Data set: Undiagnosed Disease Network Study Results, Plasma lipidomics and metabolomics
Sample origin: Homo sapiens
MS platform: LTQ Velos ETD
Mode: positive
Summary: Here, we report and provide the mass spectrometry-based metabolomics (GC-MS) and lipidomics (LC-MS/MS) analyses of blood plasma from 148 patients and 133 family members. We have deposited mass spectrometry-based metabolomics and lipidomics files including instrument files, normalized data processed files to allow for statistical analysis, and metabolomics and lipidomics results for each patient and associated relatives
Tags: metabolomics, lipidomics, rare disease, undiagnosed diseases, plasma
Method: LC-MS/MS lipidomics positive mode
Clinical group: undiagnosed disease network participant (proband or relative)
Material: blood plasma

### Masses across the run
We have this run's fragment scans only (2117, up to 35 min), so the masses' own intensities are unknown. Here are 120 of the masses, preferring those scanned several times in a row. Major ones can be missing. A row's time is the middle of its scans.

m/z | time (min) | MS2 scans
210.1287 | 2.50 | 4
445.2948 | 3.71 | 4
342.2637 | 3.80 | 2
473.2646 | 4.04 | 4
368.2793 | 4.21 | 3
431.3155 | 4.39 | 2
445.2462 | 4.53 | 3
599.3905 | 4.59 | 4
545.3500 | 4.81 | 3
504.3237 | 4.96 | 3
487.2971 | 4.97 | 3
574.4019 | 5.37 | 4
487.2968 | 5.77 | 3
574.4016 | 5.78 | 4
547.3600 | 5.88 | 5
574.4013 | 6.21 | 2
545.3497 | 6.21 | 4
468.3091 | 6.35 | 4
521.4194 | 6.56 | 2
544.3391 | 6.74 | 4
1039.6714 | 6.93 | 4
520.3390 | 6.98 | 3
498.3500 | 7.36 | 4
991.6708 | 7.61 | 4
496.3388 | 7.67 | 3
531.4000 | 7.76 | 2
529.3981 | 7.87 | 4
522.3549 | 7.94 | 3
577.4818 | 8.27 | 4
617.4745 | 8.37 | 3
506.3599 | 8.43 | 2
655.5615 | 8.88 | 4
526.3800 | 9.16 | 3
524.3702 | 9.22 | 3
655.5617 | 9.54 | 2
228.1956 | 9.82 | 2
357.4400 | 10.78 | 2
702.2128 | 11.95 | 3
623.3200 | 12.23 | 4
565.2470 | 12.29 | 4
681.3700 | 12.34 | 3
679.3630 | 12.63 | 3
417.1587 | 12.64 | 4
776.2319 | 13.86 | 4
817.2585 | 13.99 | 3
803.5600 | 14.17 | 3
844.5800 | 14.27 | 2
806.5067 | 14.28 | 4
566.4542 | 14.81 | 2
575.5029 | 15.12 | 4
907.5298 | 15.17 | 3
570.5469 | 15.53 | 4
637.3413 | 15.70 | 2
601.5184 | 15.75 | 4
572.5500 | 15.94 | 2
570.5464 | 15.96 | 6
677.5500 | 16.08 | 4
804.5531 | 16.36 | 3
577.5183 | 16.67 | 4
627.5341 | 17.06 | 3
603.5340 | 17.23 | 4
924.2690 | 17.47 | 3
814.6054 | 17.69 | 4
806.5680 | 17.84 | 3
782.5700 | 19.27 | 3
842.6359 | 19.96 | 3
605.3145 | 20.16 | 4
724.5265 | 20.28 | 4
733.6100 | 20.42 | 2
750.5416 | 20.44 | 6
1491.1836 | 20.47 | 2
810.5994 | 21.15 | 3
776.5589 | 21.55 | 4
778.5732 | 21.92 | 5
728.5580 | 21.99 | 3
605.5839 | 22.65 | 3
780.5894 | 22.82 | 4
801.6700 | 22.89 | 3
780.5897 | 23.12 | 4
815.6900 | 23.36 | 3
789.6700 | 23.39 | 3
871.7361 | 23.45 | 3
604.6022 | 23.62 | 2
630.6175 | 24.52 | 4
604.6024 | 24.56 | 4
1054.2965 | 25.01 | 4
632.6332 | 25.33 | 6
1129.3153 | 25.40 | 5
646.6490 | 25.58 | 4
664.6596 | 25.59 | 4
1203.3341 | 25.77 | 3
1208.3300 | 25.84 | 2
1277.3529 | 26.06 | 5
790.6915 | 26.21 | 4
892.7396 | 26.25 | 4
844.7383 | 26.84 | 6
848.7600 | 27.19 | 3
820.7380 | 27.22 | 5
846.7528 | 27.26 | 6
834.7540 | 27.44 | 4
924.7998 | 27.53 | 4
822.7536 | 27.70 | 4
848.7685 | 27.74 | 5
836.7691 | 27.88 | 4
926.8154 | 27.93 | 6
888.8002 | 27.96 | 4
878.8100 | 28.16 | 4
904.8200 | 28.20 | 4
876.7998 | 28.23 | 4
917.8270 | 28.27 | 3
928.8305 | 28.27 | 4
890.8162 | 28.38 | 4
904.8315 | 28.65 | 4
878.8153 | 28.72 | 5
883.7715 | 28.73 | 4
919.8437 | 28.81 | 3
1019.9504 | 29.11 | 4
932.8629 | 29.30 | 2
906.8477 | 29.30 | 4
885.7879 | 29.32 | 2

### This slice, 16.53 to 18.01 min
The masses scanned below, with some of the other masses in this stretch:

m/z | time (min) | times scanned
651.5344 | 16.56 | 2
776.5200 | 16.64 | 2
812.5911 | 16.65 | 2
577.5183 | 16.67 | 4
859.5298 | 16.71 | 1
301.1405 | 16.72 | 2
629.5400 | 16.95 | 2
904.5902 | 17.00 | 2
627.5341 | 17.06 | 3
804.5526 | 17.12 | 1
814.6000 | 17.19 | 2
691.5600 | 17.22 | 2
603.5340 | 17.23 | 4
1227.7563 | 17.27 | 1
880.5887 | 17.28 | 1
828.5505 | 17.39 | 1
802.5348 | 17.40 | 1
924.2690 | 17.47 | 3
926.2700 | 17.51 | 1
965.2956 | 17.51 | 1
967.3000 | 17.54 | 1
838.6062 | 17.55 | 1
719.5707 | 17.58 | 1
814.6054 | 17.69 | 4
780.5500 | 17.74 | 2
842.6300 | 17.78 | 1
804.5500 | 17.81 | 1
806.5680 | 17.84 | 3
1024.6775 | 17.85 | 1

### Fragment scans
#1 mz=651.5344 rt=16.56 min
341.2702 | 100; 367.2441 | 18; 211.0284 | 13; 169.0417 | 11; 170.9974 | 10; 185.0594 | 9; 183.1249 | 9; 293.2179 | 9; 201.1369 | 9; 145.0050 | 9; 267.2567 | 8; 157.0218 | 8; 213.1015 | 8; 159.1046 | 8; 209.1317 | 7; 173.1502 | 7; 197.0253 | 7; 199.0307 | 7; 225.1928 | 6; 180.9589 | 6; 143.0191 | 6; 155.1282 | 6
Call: Best ion formula, uncertain: C43H71O4+. A better scan would help confirm this. Confidence 0.74.
Annotated peaks:
  185.0594 = C12H9O2+
  209.1317 = C16H17+
  341.2702 = C20H37O4+

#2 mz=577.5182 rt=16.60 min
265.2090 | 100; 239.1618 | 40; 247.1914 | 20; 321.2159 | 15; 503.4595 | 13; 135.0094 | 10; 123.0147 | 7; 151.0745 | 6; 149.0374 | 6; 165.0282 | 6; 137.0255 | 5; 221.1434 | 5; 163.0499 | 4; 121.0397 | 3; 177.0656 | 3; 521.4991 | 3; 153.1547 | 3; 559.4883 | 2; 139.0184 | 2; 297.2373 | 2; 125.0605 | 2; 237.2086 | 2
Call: Composition C37H69O4+; not identified further. A better scan would help confirm this. Some main peaks are unassigned, so the spectrum may be mixed.

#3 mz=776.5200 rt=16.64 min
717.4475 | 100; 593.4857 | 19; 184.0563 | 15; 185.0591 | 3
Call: A weak lead: PC 34:4, C42H76NO8P, [M+Na]+. Confidence 0.53.
Annotated peaks:
  717.4475 = C39H67NaO8P+

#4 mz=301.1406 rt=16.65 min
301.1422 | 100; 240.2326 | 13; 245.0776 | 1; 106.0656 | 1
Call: Best ion formula, uncertain: C16H22NaO4+.

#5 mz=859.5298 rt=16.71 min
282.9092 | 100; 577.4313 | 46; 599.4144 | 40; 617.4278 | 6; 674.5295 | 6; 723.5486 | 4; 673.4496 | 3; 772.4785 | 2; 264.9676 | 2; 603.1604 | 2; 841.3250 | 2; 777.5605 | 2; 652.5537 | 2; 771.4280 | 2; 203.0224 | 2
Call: Likely formula C43H81O13P ([M+Na]+, ion C43H81NaO13P+). Confidence 0.85. Class: Glycerophospholipids. A better scan would help confirm this.
Annotated peaks:
  577.4313 = C31H61O9+
  617.4278 = C33H61O10+

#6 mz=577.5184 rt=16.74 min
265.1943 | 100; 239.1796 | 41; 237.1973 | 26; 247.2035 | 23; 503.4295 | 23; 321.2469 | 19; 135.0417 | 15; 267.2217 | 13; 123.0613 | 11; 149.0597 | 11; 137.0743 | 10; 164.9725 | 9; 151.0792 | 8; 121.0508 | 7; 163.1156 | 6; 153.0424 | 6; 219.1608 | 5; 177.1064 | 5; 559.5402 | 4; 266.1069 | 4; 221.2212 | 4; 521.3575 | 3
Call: Likely formula C37H70O5 ([M+H-H2O]+, ion C37H69O4+). Confidence 0.88. Class: Glycerolipids. A better scan would help confirm this.
Annotated peaks:
  149.0597 = C9H9O2+
  239.1796 = C18H23+
  265.1943 = C20H25+

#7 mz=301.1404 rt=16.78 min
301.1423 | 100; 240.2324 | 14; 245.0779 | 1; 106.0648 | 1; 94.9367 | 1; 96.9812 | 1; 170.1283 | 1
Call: Composition C16H22NaO4+; not identified further. Another ion of the same compound would help confirm this.

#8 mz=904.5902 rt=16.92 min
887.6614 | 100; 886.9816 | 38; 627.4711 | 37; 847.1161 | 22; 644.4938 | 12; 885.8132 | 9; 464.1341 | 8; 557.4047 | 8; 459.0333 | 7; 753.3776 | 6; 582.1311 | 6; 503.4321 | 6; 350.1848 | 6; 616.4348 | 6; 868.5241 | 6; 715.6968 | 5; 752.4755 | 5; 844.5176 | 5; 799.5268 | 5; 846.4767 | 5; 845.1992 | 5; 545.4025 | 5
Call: Best ion formula, uncertain: C47H87NO13P+. Some main peaks are unassigned, so the spectrum may be mixed.

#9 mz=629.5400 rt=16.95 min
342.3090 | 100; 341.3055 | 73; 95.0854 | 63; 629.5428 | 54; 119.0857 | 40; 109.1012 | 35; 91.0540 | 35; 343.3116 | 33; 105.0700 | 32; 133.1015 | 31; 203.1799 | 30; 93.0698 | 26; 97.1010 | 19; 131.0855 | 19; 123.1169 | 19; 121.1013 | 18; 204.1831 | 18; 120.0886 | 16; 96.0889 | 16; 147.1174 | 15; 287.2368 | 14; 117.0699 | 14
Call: Best ion formula, uncertain: C41H71O4+. Confidence 0.84. Class: Glycerolipids. What was isolated is the M+2 isotope of that ion.

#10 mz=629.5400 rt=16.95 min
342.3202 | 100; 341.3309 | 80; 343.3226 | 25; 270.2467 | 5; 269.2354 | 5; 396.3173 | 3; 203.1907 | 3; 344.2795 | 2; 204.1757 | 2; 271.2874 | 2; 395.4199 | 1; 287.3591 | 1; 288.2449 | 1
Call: Best ion formula, uncertain: C41H71O4+. What was isolated is the M+2 isotope of that ion.

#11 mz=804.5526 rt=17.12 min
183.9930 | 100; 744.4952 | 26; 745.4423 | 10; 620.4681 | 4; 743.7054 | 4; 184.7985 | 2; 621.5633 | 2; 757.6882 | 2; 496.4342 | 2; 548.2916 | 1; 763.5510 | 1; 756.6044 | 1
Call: Probably PC 38:7, C46H78NO8P, as [M+H]+. A better scan would help confirm this. Confidence 0.79.
Annotated peaks:
  183.9930 = C7H5O4P+•
  620.4681 = C40H62NO4+
  744.4952 = C43H71NO7P+

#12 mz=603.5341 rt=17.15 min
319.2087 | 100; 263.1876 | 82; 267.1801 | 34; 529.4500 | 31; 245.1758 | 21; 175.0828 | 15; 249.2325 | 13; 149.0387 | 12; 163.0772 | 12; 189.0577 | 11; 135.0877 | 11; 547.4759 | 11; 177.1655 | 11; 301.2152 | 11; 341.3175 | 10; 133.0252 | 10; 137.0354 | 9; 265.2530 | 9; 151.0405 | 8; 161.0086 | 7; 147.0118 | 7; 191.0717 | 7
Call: Best ion formula, uncertain: C39H71O4+. A better scan would help confirm this.

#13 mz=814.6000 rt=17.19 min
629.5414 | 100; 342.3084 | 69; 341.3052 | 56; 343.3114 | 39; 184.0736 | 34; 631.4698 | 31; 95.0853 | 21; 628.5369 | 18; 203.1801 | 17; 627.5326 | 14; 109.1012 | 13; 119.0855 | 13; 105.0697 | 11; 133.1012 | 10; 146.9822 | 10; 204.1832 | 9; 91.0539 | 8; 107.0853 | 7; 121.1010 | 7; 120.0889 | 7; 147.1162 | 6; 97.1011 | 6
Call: Fragments with one fitting formula: 133.1012 C10H13+, 121.1010 C9H13+, 119.0855 C9H11+, 109.1012 C8H13+, 107.0853 C8H11+, 105.0697 C8H9+, 97.1011 C7H13+, 95.0853 C7H11+, 91.0539 C7H7+. No formula scored well. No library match.

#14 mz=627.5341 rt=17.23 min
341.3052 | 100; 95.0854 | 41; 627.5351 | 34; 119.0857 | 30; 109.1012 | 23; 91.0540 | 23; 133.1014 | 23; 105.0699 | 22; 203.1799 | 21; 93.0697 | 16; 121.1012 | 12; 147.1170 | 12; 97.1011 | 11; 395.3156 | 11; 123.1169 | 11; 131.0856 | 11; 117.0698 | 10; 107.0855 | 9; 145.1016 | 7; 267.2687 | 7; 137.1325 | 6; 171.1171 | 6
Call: Best ion formula, uncertain: C41H71O4+.
Annotated peaks:
  91.0540 = C7H7+
  93.0697 = C7H9+
  95.0854 = C7H11+
  97.1011 = C7H13+
  105.0699 = C8H9+
  107.0855 = C8H11+
  109.1012 = C8H13+
  117.0698 = C9H9+
  119.0857 = C9H11+
  121.1012 = C9H13+
  123.1169 = C9H15+
  131.0856 = C10H11+
  133.1014 = C10H13+
  137.1325 = C10H17+
  145.1016 = C11H13+
  147.1170 = C11H15+
  171.1171 = C13H15+
  203.1799 = C15H23+
  267.2687 = C18H35O+
  341.3052 = C21H41O3+
  395.3156 = C24H43O4+
  627.5351 = C41H71O4+ precursor

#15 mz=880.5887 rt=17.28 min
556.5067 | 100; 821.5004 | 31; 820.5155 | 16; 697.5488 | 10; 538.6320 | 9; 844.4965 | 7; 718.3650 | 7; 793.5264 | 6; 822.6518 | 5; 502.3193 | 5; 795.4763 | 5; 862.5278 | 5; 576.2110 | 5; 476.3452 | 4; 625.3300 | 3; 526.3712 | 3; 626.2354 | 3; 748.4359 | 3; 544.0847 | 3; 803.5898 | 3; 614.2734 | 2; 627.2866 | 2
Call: A weak lead: PI 36:2, C45H83O13P, [M+NH4]+. A better scan would help confirm this. Confidence 0.66.

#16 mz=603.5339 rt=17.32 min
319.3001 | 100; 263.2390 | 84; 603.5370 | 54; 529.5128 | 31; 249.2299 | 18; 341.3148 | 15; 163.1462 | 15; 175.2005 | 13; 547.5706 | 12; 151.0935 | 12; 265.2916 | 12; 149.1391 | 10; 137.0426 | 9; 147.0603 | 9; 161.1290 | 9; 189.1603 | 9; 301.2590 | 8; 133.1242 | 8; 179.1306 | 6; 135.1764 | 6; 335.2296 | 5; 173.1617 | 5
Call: Best ion formula, uncertain: C39H71O4+.

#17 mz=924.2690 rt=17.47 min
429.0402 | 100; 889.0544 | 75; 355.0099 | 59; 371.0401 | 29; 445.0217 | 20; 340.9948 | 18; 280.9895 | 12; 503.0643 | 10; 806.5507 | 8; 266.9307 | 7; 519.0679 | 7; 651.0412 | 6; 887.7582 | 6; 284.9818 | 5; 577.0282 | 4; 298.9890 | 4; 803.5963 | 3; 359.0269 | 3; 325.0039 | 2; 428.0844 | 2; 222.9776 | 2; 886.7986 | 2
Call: Reads as siloxane background ion. A better scan would help confirm this. Confidence 0.93.

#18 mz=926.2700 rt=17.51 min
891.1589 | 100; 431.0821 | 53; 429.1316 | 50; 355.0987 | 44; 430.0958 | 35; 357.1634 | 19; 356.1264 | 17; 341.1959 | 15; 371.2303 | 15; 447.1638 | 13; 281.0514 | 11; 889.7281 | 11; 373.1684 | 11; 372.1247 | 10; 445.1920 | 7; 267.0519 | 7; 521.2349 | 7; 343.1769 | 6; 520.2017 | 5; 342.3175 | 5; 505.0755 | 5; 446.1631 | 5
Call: Reads as siloxane background ion. A better scan would help confirm this. Confidence 0.88.

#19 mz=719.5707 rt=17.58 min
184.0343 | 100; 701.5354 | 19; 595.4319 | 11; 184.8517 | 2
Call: Best ion formula, uncertain: C39H80N2O7P+. A better scan would help confirm this.

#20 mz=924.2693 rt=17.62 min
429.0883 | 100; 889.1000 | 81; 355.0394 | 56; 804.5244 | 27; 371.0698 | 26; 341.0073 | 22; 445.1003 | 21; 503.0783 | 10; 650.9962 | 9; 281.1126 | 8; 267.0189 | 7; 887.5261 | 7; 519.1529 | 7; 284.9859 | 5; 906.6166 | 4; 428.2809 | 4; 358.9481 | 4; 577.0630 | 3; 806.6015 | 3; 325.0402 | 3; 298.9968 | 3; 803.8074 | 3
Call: Reads as siloxane background ion. A better scan would help confirm this. Confidence 0.93.

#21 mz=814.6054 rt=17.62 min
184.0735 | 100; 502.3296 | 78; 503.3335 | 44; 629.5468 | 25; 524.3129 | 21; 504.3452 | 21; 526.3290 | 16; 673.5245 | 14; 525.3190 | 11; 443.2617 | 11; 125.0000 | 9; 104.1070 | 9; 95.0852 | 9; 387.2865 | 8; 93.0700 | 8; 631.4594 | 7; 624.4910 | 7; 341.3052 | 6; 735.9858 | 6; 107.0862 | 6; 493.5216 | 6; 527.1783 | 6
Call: Fragments with one fitting formula: 107.0862 C8H11+, 104.1070 C5H14NO+, 95.0852 C7H11+, 93.0700 C7H9+. No formula scored well. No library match.

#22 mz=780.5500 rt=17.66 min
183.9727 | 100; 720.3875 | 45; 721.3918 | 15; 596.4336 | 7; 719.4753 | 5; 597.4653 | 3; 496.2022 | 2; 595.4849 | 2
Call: Best ion formula, uncertain: C44H79NO8P+. A better scan would help confirm this. Some main peaks are unassigned, so the spectrum may be mixed.

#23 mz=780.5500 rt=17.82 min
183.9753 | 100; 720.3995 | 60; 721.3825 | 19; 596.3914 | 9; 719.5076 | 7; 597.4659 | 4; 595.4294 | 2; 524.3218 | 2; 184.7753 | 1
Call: Best ion formula, uncertain: C44H79NO8P+.

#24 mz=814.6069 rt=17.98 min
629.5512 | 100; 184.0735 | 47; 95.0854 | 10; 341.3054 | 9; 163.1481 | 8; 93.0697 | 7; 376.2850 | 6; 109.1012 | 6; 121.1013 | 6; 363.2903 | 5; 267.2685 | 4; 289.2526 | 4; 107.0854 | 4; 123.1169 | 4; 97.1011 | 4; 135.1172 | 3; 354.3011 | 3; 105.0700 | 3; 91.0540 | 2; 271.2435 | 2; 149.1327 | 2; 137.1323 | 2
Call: Fragments with one fitting formula: 163.1481 C12H19+, 121.1013 C9H13+, 109.1012 C8H13+, 95.0854 C7H11+, 93.0697 C7H9+. No formula scored well. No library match.

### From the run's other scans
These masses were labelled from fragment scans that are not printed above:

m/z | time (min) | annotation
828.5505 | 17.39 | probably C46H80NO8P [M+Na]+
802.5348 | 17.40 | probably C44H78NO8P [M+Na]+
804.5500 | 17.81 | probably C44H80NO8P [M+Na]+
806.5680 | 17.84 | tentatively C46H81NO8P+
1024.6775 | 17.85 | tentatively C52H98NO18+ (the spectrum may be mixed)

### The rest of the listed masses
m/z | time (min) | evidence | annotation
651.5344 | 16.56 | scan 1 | tentatively C43H71O4+
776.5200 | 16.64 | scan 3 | tentatively PC 34:4, C42H76NO8P [M+Na]+
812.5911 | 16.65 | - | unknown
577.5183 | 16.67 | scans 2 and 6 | probably C37H70O5 [M+H-H2O]+
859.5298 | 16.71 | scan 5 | probably C43H81O13P [M+Na]+
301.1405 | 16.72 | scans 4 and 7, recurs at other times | tentatively C16H22NaO4+ (perhaps background, or a peak's tail)
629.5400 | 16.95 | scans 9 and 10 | perhaps an isotope peak of C41H71O4+
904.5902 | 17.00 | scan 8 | tentatively C47H87NO13P+ (the spectrum may be mixed)
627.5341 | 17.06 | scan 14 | tentatively C41H71O4+
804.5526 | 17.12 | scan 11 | likely PC 38:7, C46H78NO8P [M+H]+
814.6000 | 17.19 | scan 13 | unknown
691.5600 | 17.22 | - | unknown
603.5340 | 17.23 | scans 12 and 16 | tentatively C39H71O4+
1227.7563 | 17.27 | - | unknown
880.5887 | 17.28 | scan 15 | tentatively PI 36:2, C45H83O13P [M+NH4]+
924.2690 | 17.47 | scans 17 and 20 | probably a siloxane background ion
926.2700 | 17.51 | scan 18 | probably a siloxane background ion
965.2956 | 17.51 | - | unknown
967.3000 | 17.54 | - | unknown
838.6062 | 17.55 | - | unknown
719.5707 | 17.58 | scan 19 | tentatively C39H80N2O7P+
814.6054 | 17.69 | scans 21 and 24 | unknown
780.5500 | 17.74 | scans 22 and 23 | tentatively C44H79NO8P+ (the spectrum may be mixed)
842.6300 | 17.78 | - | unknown